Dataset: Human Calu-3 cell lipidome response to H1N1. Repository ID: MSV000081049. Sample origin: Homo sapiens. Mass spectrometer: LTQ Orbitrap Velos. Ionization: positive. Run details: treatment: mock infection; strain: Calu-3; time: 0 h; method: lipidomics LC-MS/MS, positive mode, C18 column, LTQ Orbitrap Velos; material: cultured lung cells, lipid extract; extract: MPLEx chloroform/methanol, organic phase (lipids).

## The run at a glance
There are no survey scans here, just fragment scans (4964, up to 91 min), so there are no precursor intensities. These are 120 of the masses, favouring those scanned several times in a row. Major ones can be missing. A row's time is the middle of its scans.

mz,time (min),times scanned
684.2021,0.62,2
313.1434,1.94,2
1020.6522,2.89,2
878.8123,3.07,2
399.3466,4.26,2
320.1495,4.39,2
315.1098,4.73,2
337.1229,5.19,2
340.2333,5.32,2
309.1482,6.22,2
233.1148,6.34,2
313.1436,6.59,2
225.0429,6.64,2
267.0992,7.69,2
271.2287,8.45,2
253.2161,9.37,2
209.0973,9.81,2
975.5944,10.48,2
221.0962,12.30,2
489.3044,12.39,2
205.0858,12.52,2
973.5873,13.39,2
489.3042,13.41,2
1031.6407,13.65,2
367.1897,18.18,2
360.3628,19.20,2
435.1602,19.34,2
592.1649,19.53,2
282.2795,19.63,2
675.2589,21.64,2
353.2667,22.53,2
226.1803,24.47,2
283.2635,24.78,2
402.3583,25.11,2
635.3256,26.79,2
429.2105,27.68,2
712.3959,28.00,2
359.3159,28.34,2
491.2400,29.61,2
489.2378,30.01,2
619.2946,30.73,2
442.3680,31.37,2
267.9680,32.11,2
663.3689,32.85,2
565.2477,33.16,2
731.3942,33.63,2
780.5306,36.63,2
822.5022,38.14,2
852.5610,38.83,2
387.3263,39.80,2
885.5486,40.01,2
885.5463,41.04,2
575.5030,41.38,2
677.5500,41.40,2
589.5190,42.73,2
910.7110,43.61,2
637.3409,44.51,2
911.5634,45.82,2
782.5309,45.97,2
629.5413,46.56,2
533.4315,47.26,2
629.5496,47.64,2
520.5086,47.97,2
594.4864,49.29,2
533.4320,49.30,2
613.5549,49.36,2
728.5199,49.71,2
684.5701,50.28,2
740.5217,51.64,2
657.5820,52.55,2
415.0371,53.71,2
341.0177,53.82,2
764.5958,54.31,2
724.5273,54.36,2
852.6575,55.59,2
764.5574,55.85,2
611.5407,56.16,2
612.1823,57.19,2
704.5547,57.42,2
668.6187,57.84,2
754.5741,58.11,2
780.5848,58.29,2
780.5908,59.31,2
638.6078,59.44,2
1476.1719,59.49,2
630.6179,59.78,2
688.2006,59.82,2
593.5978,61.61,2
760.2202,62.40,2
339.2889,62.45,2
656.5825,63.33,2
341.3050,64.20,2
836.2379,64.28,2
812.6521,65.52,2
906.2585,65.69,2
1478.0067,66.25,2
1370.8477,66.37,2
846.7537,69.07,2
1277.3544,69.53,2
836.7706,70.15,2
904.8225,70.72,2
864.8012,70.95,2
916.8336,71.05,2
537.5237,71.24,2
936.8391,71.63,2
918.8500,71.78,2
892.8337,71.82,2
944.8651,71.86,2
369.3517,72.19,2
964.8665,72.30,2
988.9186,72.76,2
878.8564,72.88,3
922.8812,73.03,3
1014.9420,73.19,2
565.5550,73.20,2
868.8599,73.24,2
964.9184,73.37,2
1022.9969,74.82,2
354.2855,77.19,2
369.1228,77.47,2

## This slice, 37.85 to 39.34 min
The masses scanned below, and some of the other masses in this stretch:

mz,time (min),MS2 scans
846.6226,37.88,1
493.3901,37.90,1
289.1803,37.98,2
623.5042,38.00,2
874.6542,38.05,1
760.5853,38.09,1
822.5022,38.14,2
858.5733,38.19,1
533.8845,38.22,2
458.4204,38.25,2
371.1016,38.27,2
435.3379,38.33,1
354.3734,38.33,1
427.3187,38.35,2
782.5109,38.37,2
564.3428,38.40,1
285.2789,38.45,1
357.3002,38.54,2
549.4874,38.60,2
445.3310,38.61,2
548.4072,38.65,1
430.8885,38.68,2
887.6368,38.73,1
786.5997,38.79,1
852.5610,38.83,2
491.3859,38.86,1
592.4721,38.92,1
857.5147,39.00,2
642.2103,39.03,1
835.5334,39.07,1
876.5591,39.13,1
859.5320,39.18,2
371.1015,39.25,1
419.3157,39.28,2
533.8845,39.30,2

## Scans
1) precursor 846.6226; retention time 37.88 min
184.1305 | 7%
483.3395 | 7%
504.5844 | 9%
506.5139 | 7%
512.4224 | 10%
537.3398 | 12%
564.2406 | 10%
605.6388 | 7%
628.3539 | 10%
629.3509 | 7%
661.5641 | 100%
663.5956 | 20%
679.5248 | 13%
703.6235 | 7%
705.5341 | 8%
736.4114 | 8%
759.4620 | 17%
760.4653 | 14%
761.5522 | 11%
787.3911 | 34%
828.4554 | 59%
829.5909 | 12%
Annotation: Ion formula probably C46H86NO12+. The selected precursor is its M+2 isotope peak.

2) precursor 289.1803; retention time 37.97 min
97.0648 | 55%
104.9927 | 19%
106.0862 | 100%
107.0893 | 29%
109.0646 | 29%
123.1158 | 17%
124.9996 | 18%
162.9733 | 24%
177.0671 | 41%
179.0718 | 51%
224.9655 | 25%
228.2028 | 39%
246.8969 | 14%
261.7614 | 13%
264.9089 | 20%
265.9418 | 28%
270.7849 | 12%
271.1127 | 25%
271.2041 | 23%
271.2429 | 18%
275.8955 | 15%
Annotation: By mass alone: 97.0648 C6H9O+.

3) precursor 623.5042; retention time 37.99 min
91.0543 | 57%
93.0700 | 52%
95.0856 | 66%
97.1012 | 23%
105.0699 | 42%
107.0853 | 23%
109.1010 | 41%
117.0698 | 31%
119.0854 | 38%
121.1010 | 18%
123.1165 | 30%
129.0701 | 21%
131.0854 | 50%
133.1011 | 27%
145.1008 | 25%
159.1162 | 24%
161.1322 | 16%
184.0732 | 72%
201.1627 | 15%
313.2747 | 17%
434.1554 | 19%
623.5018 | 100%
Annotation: Candidate ion formulas, none certain: C41H67O4+ 0.78. Assuming C41H67O4+: assigned ions: 313.2747 C19H37O3+, 161.1322 C12H17+, 159.1162 C12H15+, 145.1008 C11H13+, 133.1011 C10H13+, 131.0854 C10H11+, 129.0701 C10H9+, 123.1165 C9H15+, 121.1010 C9H13+, 119.0854 C9H11+, 117.0698 C9H9+, 109.1010 C8H13+, 107.0853 C8H11+, 105.0699 C8H9+, 97.1012 C7H13+, 95.0856 C7H11+, 93.0700 C7H9+, 91.0543 C7H7+. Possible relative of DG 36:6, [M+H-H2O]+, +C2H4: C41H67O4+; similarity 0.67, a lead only.

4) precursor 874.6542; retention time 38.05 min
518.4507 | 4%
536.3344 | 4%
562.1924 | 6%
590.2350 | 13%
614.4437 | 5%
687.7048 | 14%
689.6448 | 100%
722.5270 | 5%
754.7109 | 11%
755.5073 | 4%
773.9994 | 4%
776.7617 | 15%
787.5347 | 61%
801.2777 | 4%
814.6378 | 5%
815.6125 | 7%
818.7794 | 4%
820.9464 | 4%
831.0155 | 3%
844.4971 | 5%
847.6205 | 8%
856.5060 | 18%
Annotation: Fragments are those of a phosphatidylserine. Mass fits PS 42:1, C48H92NO10P, as [M+H]+.
Assigned peaks: m/z 689.6448 C45H85O4+ loss of C3H8NO6P | m/z 815.6125 C46H88O9P+ loss of C2H5NO

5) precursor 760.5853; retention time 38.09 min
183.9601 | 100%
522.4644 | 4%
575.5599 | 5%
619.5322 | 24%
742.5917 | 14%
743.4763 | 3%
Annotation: Ion formula C42H83NO8P+; adduct and structure open. A better scan would help confirm this. Some main peaks are unassigned, so the spectrum may be mixed.

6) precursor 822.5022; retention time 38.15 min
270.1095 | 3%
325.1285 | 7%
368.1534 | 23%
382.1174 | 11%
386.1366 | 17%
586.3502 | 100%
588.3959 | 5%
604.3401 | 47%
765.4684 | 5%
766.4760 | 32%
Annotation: Likely formula C48H69N3O7 ([M+Na]+, ion C48H69N3NaO7+). A better scan would help confirm this. Confidence 0.83.
Assigned peaks: m/z 325.1285 C16H21O7+ | m/z 386.1366 C22H21NNaO4+ | m/z 765.4684 C47H66NaO7+ loss of CH3N3
Ranked candidates for C48H69N3O7 [M+Na]+: CC(C)(C)c1cc(Cn2c(=O)n(Cc3cc(C(C)(C)C)c(O)c(C(C)(C)C)c3)c(=O)n(Cc3cc(C(C)(C)C)c(O)c(C(C)(C)CO)c3)c2=O)cc(C(C)(C)C)c1O (in silico) 0.05 | CC(C)(C)c1cc(Cn2c(=O)n(Cc3cc(C(C)(C)C)c(O)c(C(C)(C)C)c3)c(=O)n(C(O)c3cc(C(C)(C)C)c(O)c(C(C)(C)C)c3)c2=O)cc(C(C)(C)C)c1O (in silico) 0.03 | CC(C)(C)c1cc(Cn2c(=O)n(Cc3cc(C(C)(C)C)c(O)c(C(C)(C)C)c3)c(=O)n(Cc3cc(C(C)(C)C)c(O)c(C(C)(C)C)c3O)c2=O)cc(C(C)(C)C)c1O (in silico) 0.03 | not listed 0.89

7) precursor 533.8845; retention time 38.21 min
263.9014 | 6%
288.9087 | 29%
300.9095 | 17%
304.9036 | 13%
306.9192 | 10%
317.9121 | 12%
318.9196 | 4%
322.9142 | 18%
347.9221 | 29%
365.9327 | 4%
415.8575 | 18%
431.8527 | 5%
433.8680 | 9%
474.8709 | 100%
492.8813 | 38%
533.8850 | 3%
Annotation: Reads as inorganic or metal-containing ion. Confidence 0.80.

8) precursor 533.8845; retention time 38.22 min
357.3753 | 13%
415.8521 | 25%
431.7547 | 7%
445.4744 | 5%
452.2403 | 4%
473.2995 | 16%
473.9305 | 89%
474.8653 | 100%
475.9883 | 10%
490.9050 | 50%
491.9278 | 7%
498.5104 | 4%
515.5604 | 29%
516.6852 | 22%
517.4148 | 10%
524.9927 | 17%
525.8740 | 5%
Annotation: Reads as inorganic or metal-containing ion. Confidence 0.65.

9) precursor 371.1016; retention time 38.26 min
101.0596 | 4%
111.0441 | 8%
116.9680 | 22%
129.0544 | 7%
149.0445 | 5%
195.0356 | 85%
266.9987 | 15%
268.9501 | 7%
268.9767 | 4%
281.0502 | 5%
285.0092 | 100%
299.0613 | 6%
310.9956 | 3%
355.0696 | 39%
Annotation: Reads as siloxane background ion. Confidence 0.95.

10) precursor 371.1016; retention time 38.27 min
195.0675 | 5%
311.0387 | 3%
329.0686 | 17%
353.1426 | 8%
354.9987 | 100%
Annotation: Reads as siloxane background ion. A better scan would help confirm this. Confidence 0.93.

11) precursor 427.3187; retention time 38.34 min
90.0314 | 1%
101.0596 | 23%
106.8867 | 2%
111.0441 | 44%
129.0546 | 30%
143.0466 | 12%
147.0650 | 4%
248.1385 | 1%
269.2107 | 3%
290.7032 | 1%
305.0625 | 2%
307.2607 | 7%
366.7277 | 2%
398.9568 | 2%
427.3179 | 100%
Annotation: By mass alone: 129.0546 C6H9O3+, 111.0441 C6H7O2+, 101.0596 C5H9O2+. Candidate ion formulas, none certain: C26H44NaO3+ 0.33.

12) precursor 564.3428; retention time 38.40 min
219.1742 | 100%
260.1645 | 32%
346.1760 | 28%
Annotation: Candidate ion formulas, none certain: C33H46N3O5+ 0.35.

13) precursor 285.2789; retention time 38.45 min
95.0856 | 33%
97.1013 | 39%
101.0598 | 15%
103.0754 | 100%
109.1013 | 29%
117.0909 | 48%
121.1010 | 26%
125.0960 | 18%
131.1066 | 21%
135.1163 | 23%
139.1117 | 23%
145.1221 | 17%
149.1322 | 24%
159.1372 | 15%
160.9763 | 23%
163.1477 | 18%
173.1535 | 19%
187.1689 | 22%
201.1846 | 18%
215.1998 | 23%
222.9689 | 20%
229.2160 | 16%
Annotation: A weak lead: FA 17:0 methyl ester, C18H36O2, [M+H]+. Confidence 0.56.
Assigned peaks: m/z 95.0856 C7H11+ | m/z 97.1013 C7H13+ loss of C11H24O2 | m/z 101.0598 C5H9O2+ loss of C13H28 | m/z 103.0754 C5H11O2+ loss of C13H26 | m/z 109.1013 C8H13+ | m/z 117.0909 C6H13O2+ loss of C12H24 | m/z 121.1010 C9H13+ | m/z 125.0960 C8H13O+ | m/z 131.1066 C7H15O2+ loss of C11H22 | m/z 135.1163 C10H15+ | m/z 139.1117 C9H15O+ | m/z 145.1221 C8H17O2+ loss of C10H20 | m/z 149.1322 C11H17+ | m/z 159.1372 C9H19O2+ loss of C9H18 | m/z 173.1535 C10H21O2+ loss of C8H16 | m/z 187.1689 C11H23O2+ loss of C7H14 | m/z 201.1846 C12H25O2+ loss of C6H12 | m/z 215.1998 C13H27O2+ loss of C5H10 | m/z 229.2160 C14H29O2+ loss of C4H8

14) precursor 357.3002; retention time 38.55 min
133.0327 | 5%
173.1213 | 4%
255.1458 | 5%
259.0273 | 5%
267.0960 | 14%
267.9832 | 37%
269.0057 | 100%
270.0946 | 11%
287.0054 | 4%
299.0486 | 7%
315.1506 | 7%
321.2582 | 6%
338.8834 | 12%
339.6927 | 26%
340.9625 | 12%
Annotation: Ion formula probably C21H41O4+. Another ion of the same compound would help confirm this.

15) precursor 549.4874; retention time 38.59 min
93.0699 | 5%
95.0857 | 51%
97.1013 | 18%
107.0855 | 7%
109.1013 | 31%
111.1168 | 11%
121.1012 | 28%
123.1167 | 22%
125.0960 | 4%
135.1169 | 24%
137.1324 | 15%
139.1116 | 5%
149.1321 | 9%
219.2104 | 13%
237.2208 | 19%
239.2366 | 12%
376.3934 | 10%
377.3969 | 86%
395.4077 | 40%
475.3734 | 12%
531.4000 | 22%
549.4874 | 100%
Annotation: Ion formula C35H65O4+; adduct and structure open. Confidence 0.99.
Assigned peaks: m/z 93.0699 C7H9+ | m/z 95.0857 C7H11+ | m/z 97.1013 C7H13+ | m/z 107.0855 C8H11+ | m/z 109.1013 C8H13+ | m/z 111.1168 C8H15+ | m/z 121.1012 C9H13+ | m/z 123.1167 C9H15+ | m/z 125.0960 C8H13O+ | m/z 135.1169 C10H15+ | m/z 137.1324 C10H17+ | m/z 139.1116 C9H15O+ | m/z 149.1321 C11H17+ | m/z 219.2104 C16H27+ | m/z 237.2208 C16H29O+ | m/z 239.2366 C16H31O+ | m/z 549.4874 C35H65O4+ (precursor)

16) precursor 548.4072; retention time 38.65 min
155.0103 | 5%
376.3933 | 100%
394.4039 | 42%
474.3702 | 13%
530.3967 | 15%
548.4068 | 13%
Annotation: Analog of LPE O-18:2; mass difference +84.0939, +C6H12. Formula C29H58NO6P, [M+H]+. Probably C6H12 more (longer chain); the site is not known. Treat the relationship as a lead only.
Assigned peaks: m/z 155.0103 C3H8O5P+ | m/z 376.3933 C26H50N+ loss of C3H9O6P | m/z 394.4039 C26H52NO+ loss of C3H7O5P | m/z 474.3702 C26H53NO4P+ loss of C3H6O2 | m/z 530.3967 C29H57NO5P+ loss of H2O | m/z 548.4068 C29H59NO6P+ (precursor)

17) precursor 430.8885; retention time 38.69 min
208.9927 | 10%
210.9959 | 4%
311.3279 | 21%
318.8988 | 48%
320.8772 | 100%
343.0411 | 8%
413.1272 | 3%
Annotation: Reads as inorganic or metal-containing ion. A better scan would help confirm this. Confidence 0.78.

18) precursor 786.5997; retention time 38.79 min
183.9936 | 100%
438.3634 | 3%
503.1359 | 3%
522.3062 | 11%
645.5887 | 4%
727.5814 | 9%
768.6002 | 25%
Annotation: Ion formula probably C44H85NO8P+.

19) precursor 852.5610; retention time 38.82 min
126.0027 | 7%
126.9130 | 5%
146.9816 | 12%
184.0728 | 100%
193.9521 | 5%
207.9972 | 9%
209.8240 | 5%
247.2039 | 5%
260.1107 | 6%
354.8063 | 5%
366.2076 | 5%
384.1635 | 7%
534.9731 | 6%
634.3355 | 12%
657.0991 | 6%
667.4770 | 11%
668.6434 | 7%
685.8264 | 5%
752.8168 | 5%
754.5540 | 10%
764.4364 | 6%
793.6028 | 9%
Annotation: Ion formula probably C43H83NO13P+. Another ion of the same compound would help confirm this. Confidence 0.84.
Assigned peaks: m/z 184.0728 C5H15NO4P+ | m/z 366.2076 C23H28NO3+ | m/z 667.4770 C38H67O9+

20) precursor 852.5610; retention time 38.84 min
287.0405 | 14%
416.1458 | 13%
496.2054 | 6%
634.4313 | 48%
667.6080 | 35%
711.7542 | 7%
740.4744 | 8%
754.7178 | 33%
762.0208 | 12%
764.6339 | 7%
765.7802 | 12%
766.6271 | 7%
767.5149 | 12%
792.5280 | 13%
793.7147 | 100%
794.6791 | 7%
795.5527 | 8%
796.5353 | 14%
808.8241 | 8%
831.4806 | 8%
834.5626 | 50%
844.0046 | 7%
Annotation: Ion formula probably C43H83NO13P+. Another ion of the same compound would help confirm this.

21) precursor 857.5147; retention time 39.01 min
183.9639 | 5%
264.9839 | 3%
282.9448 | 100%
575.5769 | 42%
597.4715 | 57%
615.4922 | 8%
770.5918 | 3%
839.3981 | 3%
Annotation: Ion formula probably C43H79NaO13P+. Confidence 0.51.
Assigned peaks: m/z 282.9448 C4H5NaO11P+ | m/z 575.5769 C39H75O2+ | m/z 615.4922 C39H68O3P+

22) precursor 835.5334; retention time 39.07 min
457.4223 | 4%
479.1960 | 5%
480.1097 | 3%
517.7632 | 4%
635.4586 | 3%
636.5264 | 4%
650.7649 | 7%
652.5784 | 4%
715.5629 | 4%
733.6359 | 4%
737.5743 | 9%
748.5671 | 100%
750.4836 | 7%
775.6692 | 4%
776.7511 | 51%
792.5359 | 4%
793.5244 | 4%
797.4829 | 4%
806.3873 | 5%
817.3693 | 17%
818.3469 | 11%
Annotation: Ion formula probably C43H80O13P+. Another ion of the same compound would help confirm this.

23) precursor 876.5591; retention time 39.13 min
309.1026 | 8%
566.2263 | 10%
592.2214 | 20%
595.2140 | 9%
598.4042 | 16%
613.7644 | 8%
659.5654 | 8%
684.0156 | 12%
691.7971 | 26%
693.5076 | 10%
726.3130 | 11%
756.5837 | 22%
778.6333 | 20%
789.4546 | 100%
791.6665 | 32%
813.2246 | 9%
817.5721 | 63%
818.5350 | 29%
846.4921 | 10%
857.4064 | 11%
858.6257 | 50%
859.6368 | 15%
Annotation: Ion formula probably C43H84NNaO13P+. Another ion of the same compound would help confirm this.

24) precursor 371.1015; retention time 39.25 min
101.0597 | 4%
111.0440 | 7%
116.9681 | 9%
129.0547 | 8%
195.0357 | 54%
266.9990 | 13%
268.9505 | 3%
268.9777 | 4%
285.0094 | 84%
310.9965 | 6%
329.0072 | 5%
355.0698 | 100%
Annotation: Reads as siloxane background ion. Confidence 0.95.

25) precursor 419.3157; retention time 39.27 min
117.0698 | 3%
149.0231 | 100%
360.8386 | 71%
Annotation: Likely formula C26H42O4 ([M+H]+, ion C26H43O4+). Confidence 0.82. Class: Benzene and substituted derivatives. A better scan would help confirm this.
Assigned peaks: m/z 149.0231 C8H5O3+

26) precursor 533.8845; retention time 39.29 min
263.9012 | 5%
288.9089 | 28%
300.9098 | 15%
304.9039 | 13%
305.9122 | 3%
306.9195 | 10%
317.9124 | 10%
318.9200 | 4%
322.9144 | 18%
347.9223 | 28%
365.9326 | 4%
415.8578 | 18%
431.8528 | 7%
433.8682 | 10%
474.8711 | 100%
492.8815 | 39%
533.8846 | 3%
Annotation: Reads as inorganic or metal-containing ion. Confidence 0.80.

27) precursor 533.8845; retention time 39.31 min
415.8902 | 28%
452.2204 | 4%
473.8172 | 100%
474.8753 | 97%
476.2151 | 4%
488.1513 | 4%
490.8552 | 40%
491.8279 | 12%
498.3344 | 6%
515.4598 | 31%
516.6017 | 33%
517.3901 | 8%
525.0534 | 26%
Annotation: Reads as inorganic or metal-containing ion. Confidence 0.65.

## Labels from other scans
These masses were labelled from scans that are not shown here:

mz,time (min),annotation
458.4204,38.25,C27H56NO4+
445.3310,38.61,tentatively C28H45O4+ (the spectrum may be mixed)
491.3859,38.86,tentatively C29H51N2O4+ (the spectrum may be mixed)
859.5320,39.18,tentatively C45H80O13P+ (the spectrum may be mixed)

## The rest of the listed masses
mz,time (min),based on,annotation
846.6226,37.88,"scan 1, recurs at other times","perhaps an isotope peak of C46H86NO12+ (perhaps background, or a peak's tail)"
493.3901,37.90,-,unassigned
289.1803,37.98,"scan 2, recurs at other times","unassigned (perhaps background, or a peak's tail)"
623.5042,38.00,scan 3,unassigned
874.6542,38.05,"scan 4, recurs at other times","PS 42:1, C48H92NO10P [M+H]+ (perhaps background, or a peak's tail)"
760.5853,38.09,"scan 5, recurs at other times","probably C42H83NO8P+ (the spectrum may be mixed) (perhaps background, or a peak's tail)"
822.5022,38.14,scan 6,probably C48H69N3O7 [M+Na]+
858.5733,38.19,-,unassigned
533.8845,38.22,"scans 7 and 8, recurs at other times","probably an inorganic or metal-containing ion (perhaps background, or a peak's tail)"
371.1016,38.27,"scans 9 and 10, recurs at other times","probably a siloxane background ion (perhaps background, or a peak's tail)"
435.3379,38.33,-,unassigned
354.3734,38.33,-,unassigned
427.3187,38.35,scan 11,unassigned
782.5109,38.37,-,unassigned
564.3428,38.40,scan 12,unassigned
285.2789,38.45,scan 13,"tentatively FA 17:0 methyl ester, C18H36O2 [M+H]+"
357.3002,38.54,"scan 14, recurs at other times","tentatively C21H41O4+ (perhaps background, or a peak's tail)"
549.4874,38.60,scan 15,C35H65O4+
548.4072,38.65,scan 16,probably C29H58NO6P [M+H]+
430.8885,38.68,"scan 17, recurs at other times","probably an inorganic or metal-containing ion (perhaps background, or a peak's tail)"
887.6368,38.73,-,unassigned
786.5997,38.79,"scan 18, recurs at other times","tentatively C44H85NO8P+ (perhaps background, or a peak's tail)"
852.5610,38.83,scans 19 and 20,tentatively C43H83NO13P+
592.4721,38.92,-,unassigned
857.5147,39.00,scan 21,tentatively C43H79NaO13P+
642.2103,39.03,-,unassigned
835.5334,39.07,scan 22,tentatively C43H80O13P+
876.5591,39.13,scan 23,tentatively C43H84NNaO13P+
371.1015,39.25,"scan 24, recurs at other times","probably a siloxane background ion (perhaps background, or a peak's tail)"
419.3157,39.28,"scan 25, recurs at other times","probably C26H42O4 [M+H]+ (perhaps background, or a peak's tail)"
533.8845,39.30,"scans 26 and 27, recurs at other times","probably an inorganic or metal-containing ion (perhaps background, or a peak's tail)"